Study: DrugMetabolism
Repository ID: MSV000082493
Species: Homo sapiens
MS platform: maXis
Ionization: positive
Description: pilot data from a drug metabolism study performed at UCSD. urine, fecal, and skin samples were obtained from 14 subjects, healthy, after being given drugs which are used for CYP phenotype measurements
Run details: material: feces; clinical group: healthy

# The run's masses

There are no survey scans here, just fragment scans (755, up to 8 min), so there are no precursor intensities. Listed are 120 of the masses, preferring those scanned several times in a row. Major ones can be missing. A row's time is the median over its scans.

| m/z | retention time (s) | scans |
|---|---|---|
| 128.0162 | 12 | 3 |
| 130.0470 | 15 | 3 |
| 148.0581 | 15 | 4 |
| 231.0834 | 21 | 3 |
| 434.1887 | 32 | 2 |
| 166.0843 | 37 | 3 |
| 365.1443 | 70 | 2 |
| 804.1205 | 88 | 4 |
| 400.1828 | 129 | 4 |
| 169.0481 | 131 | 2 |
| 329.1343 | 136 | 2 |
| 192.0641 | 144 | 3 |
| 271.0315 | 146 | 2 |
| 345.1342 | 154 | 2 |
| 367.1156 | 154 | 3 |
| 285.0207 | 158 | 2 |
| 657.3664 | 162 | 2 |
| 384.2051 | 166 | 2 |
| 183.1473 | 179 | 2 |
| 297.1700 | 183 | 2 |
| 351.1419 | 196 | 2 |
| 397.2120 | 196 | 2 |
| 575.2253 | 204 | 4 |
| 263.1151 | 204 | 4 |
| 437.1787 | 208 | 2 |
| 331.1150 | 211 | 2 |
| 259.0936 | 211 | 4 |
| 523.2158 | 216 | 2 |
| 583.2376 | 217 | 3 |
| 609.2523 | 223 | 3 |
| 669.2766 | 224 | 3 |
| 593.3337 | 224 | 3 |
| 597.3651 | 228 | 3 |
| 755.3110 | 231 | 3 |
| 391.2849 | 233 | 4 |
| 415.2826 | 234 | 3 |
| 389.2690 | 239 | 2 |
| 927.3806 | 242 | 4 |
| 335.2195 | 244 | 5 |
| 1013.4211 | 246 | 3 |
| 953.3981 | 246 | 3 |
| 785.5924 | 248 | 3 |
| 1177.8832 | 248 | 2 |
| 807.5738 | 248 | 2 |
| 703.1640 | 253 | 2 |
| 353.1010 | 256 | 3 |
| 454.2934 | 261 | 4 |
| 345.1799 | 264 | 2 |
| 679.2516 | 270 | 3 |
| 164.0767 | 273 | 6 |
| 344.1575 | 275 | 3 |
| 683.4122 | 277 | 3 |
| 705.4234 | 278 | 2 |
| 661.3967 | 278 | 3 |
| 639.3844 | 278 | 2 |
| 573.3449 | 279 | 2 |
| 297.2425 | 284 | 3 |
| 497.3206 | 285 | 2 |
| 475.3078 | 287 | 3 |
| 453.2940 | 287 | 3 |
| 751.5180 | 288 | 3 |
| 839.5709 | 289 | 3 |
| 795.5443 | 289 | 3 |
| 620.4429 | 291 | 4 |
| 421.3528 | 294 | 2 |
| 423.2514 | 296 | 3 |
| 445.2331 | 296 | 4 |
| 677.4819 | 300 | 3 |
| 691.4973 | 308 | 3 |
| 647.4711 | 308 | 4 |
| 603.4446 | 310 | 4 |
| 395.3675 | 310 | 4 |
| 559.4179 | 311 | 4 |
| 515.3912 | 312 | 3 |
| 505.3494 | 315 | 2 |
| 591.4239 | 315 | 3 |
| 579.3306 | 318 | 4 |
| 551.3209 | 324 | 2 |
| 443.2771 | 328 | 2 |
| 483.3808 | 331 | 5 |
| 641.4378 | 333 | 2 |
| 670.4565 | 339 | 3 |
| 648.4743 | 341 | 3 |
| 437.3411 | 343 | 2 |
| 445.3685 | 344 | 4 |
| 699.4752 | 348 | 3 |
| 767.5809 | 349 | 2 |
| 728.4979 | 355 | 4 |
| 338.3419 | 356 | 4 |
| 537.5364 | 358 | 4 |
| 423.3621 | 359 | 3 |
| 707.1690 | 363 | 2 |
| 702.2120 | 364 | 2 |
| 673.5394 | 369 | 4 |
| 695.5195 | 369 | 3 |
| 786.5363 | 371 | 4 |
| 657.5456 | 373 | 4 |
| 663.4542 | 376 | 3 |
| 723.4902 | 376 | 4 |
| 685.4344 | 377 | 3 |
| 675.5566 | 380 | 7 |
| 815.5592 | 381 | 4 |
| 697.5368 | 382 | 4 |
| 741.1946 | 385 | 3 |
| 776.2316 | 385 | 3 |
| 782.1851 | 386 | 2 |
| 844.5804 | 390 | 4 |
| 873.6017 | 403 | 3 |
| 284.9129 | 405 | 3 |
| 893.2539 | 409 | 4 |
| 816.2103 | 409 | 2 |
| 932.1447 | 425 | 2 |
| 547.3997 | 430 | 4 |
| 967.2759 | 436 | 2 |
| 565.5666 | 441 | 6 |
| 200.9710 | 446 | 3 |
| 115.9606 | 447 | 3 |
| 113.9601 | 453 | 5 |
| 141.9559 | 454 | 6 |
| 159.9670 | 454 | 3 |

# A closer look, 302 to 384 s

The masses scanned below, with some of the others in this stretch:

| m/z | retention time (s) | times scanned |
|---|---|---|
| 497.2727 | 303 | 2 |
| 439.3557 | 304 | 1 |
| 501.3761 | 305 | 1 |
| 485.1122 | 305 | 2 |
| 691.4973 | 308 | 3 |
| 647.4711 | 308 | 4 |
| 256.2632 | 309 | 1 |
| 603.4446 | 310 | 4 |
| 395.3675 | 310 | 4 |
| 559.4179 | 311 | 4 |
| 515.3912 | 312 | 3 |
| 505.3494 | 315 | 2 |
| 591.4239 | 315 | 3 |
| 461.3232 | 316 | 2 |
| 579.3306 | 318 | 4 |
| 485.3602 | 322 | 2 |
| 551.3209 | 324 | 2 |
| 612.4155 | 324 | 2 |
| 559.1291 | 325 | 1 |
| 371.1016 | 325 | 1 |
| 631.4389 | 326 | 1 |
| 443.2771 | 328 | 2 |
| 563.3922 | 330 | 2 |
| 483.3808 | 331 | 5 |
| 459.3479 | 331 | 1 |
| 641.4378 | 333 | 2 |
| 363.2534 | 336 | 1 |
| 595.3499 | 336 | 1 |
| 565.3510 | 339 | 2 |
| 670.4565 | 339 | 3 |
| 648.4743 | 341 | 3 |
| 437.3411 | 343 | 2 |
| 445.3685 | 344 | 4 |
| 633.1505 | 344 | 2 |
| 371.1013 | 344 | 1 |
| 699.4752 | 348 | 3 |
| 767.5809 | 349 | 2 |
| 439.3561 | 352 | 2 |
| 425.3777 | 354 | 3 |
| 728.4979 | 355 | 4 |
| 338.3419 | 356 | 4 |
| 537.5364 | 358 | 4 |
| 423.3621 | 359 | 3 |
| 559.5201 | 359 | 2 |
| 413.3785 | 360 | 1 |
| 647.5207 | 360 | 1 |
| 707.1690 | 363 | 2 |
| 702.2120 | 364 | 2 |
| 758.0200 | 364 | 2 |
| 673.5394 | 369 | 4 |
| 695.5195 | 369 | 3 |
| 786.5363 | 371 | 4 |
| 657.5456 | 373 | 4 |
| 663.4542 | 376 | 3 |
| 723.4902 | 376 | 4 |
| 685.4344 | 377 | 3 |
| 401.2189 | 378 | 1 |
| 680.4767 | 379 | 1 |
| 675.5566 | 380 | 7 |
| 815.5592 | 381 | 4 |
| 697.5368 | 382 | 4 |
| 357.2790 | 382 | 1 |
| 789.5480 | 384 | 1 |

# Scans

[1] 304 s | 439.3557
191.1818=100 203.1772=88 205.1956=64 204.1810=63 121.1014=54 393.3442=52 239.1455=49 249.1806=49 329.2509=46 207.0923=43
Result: Tentative composition C30H47O2+. Much of the strong signal is not assigned to this ion.

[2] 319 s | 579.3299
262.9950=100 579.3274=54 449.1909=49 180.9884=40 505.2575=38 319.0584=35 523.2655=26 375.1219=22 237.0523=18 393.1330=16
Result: Tentative composition C28H52O10P+.
Assigned peaks:
- 180.9884 C4H6O6P+
- 393.1330 C16H26O9P+
- 449.1909 C20H34O9P+
- 505.2575 C24H42O9P+ (loss of C4H10O)
- 523.2655 C24H44O10P+ (loss of C4H8)
- 579.3274 precursor

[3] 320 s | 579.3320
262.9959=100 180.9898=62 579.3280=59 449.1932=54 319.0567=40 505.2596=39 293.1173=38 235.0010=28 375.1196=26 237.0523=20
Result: Tentative composition C28H52O10P+. This ion alone may not settle the call.

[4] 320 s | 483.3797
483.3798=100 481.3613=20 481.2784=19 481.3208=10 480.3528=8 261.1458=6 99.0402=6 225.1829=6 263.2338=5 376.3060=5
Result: Tentative composition C30H52NaO3+. A better scan would help confirm this.

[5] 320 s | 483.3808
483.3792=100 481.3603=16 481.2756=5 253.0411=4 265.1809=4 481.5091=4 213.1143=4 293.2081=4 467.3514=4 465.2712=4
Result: Tentative composition C30H52NaO3+. A better scan would help confirm this.

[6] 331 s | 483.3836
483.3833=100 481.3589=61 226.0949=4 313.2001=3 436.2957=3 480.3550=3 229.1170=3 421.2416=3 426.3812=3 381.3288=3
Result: Ion formula C30H52NaO3+; adduct and structure open. A better scan would help confirm this.

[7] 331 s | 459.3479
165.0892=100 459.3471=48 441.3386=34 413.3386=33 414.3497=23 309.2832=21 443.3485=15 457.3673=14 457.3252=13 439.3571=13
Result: Tentative composition C29H47O4+.
Assigned peaks:
- 165.0892 C10H13O2+
- 413.3386 C28H45O2+ (loss of CH2O2)
- 441.3386 C29H45O3+ (loss of H2O)
- 459.3471 precursor

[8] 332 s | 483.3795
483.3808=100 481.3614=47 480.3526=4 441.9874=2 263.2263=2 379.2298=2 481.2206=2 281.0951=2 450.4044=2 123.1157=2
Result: Ion formula C30H52NaO3+; adduct and structure open. A better scan would help confirm this.

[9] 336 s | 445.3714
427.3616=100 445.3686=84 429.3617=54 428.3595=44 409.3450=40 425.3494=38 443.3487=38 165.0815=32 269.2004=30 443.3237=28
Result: Ion formula C29H49O3+; adduct and structure open. A better scan would help confirm this.

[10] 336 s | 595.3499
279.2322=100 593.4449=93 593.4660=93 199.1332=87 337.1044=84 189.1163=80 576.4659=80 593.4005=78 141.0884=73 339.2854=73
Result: Tentative composition C30H52NaO10+. This ion alone may not settle the call.

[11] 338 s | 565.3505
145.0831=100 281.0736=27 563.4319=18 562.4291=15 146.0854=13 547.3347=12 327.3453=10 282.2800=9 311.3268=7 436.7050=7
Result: Precursor loses H2O to 547.3347. No formula scored well. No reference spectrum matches.

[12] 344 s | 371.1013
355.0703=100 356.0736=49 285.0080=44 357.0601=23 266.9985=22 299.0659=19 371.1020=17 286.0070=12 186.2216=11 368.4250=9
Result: Likely siloxane background ion.

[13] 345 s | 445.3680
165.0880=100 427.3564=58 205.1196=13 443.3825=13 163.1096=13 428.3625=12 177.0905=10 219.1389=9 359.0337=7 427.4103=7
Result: Tentative composition C29H49O3+.

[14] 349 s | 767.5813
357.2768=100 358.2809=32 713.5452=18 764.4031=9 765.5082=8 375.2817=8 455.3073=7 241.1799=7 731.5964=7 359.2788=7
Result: Tentatively CC(CCC(=O)OC1CCC2(C)C(C1)CC(O)C1C2CCC2(C)C(C(C)CCC(=O)O)CCC12)C1CCC2C3C(O)CC4CC(O)CCC4(C)C3CCC12C or a related isomer (C48H78O7, [M+H]+).
Assigned peaks:
- 241.1799 C14H25O3+
- 357.2768 C24H37O2+
- 713.5452 C48H73O4+ (loss of 3 H2O)
Structure candidates for C48H78O7 [M+H]+, most likely first:
- CC(CCC(=O)OC1CCC2(C)C(C1)CC(O)C1C2CCC2(C)C(C(C)CCC(=O)O)CCC12)C1CCC2C3C(O)CC4CC(O)CCC4(C)C3CCC12C 0.16
- CC(CCC(=O)OC(=O)CCC(C)C1CCC2C3C(O)CC4CC(O)CCC4(C)C3CCC12C)C1CCC2C3C(O)CC4CC(O)CCC4(C)C3CCC12C 0.07
- CC(CCC(=O)OC1CCC2(C)C(CCC3C2CC(O)C2(C)C(C(C)CCC(=O)O)CCC32)C1)C1CCC2C3CCC4CC(O)CCC4(C)C3CC(O)C12C 0.03
- none of these 0.74

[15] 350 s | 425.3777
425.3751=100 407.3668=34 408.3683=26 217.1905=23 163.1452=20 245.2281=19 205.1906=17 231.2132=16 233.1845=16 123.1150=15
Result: Tentative composition C30H49O+.

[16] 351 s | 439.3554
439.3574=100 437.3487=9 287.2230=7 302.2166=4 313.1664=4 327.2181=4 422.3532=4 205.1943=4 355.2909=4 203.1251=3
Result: Tentative composition C30H47O2+. A better scan would help confirm this.

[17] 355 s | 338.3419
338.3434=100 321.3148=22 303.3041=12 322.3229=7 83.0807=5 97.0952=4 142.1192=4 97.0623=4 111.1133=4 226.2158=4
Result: Tentatively the lipid FA 22:1 amide (C22H43NO, [M+H]+).
Assigned peaks:
- 226.2158 C14H28NO+
- 303.3041 C22H39+ (loss of H2O + NH3)
- 321.3148 C22H41O+ (loss of NH3)
- 338.3434 precursor

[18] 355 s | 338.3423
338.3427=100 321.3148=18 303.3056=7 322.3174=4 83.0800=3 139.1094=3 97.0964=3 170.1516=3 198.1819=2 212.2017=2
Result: Likely the lipid FA 22:1 amide (C22H43NO, [M+H]+).
Assigned peaks:
- 139.1094 C9H15O+
- 170.1516 C10H20NO+
- 212.2017 C13H26NO+
- 303.3056 C22H39+ (loss of H2O + NH3)
- 321.3148 C22H41O+ (loss of NH3)
- 338.3427 precursor

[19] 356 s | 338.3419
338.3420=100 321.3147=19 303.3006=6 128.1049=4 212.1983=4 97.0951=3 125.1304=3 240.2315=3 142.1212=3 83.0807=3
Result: Tentatively the lipid FA 22:1 amide (C22H43NO, [M+H]+).
Assigned peaks:
- 125.1304 C9H17+
- 128.1049 C7H14NO+
- 142.1212 C8H16NO+
- 212.1983 C13H26NO+
- 240.2315 C15H30NO+ (loss of C7H14)
- 303.3006 C22H39+ (loss of H2O + NH3)
- 321.3147 C22H41O+ (loss of NH3)
- 338.3420 precursor

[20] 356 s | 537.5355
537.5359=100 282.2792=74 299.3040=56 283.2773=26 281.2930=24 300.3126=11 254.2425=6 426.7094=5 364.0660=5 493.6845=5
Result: Tentatively N-[2-(hexadecanoylamino)ethyl]hexadecanamide, CCCCCCCCCCCCCCCC(=O)NCCNC(=O)CCCCCCCCCCCCCCC or a related isomer (C34H68N2O2, [M+H]+). A better scan would help confirm this.
Assigned peaks:
- 281.2930 C18H37N2+
- 282.2792 C18H36NO+
- 299.3040 C18H39N2O+
- 537.5359 precursor

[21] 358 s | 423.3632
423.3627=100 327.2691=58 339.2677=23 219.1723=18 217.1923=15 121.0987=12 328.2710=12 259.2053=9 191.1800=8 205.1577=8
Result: Ion C30H47O+, likely [M+H]+ of C30H46O; structure open.
Assigned peaks:
- 191.1800 C14H23+
- 205.1577 C14H21O+
- 217.1923 C16H25+
- 219.1723 C15H23O+
- 259.2053 C18H27O+
- 327.2691 C23H35O+ (loss of C7H12)
- 339.2677 C24H35O+ (loss of C6H12)
- 423.3627 precursor

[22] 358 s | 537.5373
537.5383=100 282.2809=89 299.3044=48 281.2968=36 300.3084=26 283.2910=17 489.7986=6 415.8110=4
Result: Tentatively N-[2-(hexadecanoylamino)ethyl]hexadecanamide, CCCCCCCCCCCCCCCC(=O)NCCNC(=O)CCCCCCCCCCCCCCC or a related isomer (C34H68N2O2, [M+H]+). A better scan would help confirm this.
Assigned peaks:
- 281.2968 C18H37N2+
- 282.2809 C18H36NO+
- 299.3044 C18H39N2O+
- 537.5383 precursor

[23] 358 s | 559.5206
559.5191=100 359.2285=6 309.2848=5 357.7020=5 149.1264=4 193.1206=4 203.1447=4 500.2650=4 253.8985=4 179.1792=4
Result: Appears at about the same time as scan 20, and the two masses fit one molecule, C34H68N2O2, as [M+H]+ there and [M+Na]+ here. So this ion is probably C34H68N2NaO2+.

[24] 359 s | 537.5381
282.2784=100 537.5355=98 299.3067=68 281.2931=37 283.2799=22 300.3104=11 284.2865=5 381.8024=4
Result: Tentatively N-[2-(hexadecanoylamino)ethyl]hexadecanamide, CCCCCCCCCCCCCCCC(=O)NCCNC(=O)CCCCCCCCCCCCCCC or a related isomer (C34H68N2O2, [M+H]+). Likely class: Fatty Acyls.
Assigned peaks:
- 281.2931 C18H37N2+
- 282.2784 C18H36NO+
- 299.3067 C18H39N2O+
- 537.5355 precursor

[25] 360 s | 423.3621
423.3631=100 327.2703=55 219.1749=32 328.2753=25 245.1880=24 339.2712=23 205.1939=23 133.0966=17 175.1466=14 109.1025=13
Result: Ion C30H47O+, likely [M+H]+ of C30H46O; structure open.
Assigned peaks:
- 175.1466 C13H19+
- 205.1939 C15H25+
- 219.1749 C15H23O+
- 245.1880 C17H25O+
- 327.2703 C23H35O+ (loss of C7H12)
- 423.3631 precursor

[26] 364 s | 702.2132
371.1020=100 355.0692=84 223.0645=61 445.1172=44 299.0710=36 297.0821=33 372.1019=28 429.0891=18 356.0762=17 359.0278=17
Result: Likely siloxane background ion.

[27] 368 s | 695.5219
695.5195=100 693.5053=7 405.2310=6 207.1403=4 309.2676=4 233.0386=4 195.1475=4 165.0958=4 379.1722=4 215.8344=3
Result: Ion formula C42H72NaO6+; adduct and structure open. This ion alone may not settle the call.

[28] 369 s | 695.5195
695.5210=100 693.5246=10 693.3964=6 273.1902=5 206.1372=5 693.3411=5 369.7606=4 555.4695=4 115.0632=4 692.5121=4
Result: Tentative composition C42H72NaO6+. This ion alone may not settle the call.

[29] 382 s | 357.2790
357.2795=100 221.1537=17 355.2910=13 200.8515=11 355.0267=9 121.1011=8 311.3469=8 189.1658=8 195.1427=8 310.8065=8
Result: Tentative composition C24H37O2+. Possibly formed in the source.

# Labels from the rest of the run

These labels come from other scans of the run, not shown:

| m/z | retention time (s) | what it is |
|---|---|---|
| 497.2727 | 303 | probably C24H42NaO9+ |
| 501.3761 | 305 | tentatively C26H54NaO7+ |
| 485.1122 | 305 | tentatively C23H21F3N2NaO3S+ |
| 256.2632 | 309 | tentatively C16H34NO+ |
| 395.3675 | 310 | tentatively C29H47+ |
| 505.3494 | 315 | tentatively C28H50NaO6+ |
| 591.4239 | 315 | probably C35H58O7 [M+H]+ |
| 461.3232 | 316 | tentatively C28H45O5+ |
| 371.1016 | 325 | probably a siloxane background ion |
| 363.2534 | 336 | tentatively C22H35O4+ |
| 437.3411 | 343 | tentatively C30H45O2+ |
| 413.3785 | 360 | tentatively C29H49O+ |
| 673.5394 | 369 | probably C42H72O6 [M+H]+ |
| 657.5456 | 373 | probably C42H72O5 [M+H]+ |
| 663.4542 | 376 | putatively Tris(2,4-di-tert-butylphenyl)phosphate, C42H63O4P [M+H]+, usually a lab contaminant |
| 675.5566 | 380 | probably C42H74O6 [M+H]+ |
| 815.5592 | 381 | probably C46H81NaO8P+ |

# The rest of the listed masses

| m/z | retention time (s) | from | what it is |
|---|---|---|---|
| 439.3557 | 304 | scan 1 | tentatively C30H47O2+ (the spectrum may be mixed) |
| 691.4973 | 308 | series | likely an ethoxylated polymer, in a series 44.026 Da apart in neutral mass |
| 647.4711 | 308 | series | likely an ethoxylated polymer, in a series 44.026 Da apart in neutral mass |
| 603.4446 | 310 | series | likely an ethoxylated polymer, in a series 44.026 Da apart in neutral mass |
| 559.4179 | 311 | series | likely an ethoxylated polymer, in a series 44.026 Da apart in neutral mass |
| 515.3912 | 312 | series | likely an ethoxylated polymer, in a series 44.026 Da apart in neutral mass |
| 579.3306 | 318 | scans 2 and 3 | tentatively C28H52O10P+ |
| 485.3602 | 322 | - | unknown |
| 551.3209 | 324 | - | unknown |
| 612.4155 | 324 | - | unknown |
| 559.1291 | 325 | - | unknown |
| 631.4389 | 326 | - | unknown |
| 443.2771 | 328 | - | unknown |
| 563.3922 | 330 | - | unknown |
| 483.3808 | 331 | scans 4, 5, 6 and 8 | tentatively C30H52NaO3+ |
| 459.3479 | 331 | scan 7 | tentatively C29H47O4+ |
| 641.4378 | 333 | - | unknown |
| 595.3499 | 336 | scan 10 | tentatively C30H52NaO10+ |
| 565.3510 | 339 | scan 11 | unknown |
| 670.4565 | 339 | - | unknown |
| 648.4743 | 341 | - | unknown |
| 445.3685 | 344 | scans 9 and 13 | probably C29H49O3+ |
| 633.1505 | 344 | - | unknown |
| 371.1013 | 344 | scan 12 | probably a siloxane background ion |
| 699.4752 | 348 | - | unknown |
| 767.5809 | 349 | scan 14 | tentatively CC(CCC(=O)OC1CCC2(C)C(C1)CC(O)C1C2CCC2(C)C(C(C)CCC(=O)O)CCC12)C1CCC2C3C(O)CC4CC(O)CCC4(C)C3CCC12C or an isomer, C48H78O7 [M+H]+ |
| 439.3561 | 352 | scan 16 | tentatively C30H47O2+ |
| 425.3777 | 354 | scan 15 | tentatively C30H49O+ |
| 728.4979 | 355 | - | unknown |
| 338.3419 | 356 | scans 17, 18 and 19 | likely FA 22:1 amide, C22H43NO [M+H]+, usually a lab contaminant |
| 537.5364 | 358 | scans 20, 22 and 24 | tentatively N-[2-(hexadecanoylamino)ethyl]hexadecanamide or an isomer, C34H68N2O2 [M+H]+, usually a lab contaminant |
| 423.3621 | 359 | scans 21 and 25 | probably C30H46O [M+H]+ |
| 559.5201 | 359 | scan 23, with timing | probably [M+Na]+ of the molecule that gives 537.5364 (tentatively N-[2-(hexadecanoylamino)ethyl]hexadecanamide or an isomer), usually a lab contaminant |
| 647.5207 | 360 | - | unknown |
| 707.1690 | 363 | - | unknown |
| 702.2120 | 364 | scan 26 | probably a siloxane background ion |
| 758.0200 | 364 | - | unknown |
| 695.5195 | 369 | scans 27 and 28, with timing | probably [M+Na]+ of the molecule that gives 673.5394 (C42H72O6) |
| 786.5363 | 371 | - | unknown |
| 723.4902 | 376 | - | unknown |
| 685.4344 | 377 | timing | probably [M+Na]+ of the molecule that gives 663.4542 (putatively Tris(2,4-di-tert-butylphenyl)phosphate), usually a lab contaminant |
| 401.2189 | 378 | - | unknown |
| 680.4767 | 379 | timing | probably [M+NH4]+ of the molecule that gives 663.4542 (putatively Tris(2,4-di-tert-butylphenyl)phosphate), usually a lab contaminant |
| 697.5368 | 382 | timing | probably [M+Na]+ of the molecule that gives 675.5566 (C42H74O6) |
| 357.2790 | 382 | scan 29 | tentatively C24H37O2+ |
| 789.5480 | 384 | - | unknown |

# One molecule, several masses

- At 358 s, 2 masses probably come from one molecule, tentatively N-[2-(hexadecanoylamino)ethyl]hexadecanamide or an isomer (C34H68N2O2), usually a lab contaminant: 537.5364 [M+H]+ and 559.5201 [M+Na]+.
- At 369 s, 2 masses probably come from one molecule, C42H72O6: 673.5394 [M+H]+ and 695.5195 [M+Na]+.
- At 376 s, 3 masses probably come from one molecule, putatively Tris(2,4-di-tert-butylphenyl)phosphate (C42H63O4P), usually a lab contaminant: 663.4542 [M+H]+, 685.4344 [M+Na]+ and 680.4767 [M+NH4]+.
- At 380 s, 2 masses probably come from one molecule, C42H74O6: 675.5566 [M+H]+ and 697.5368 [M+Na]+.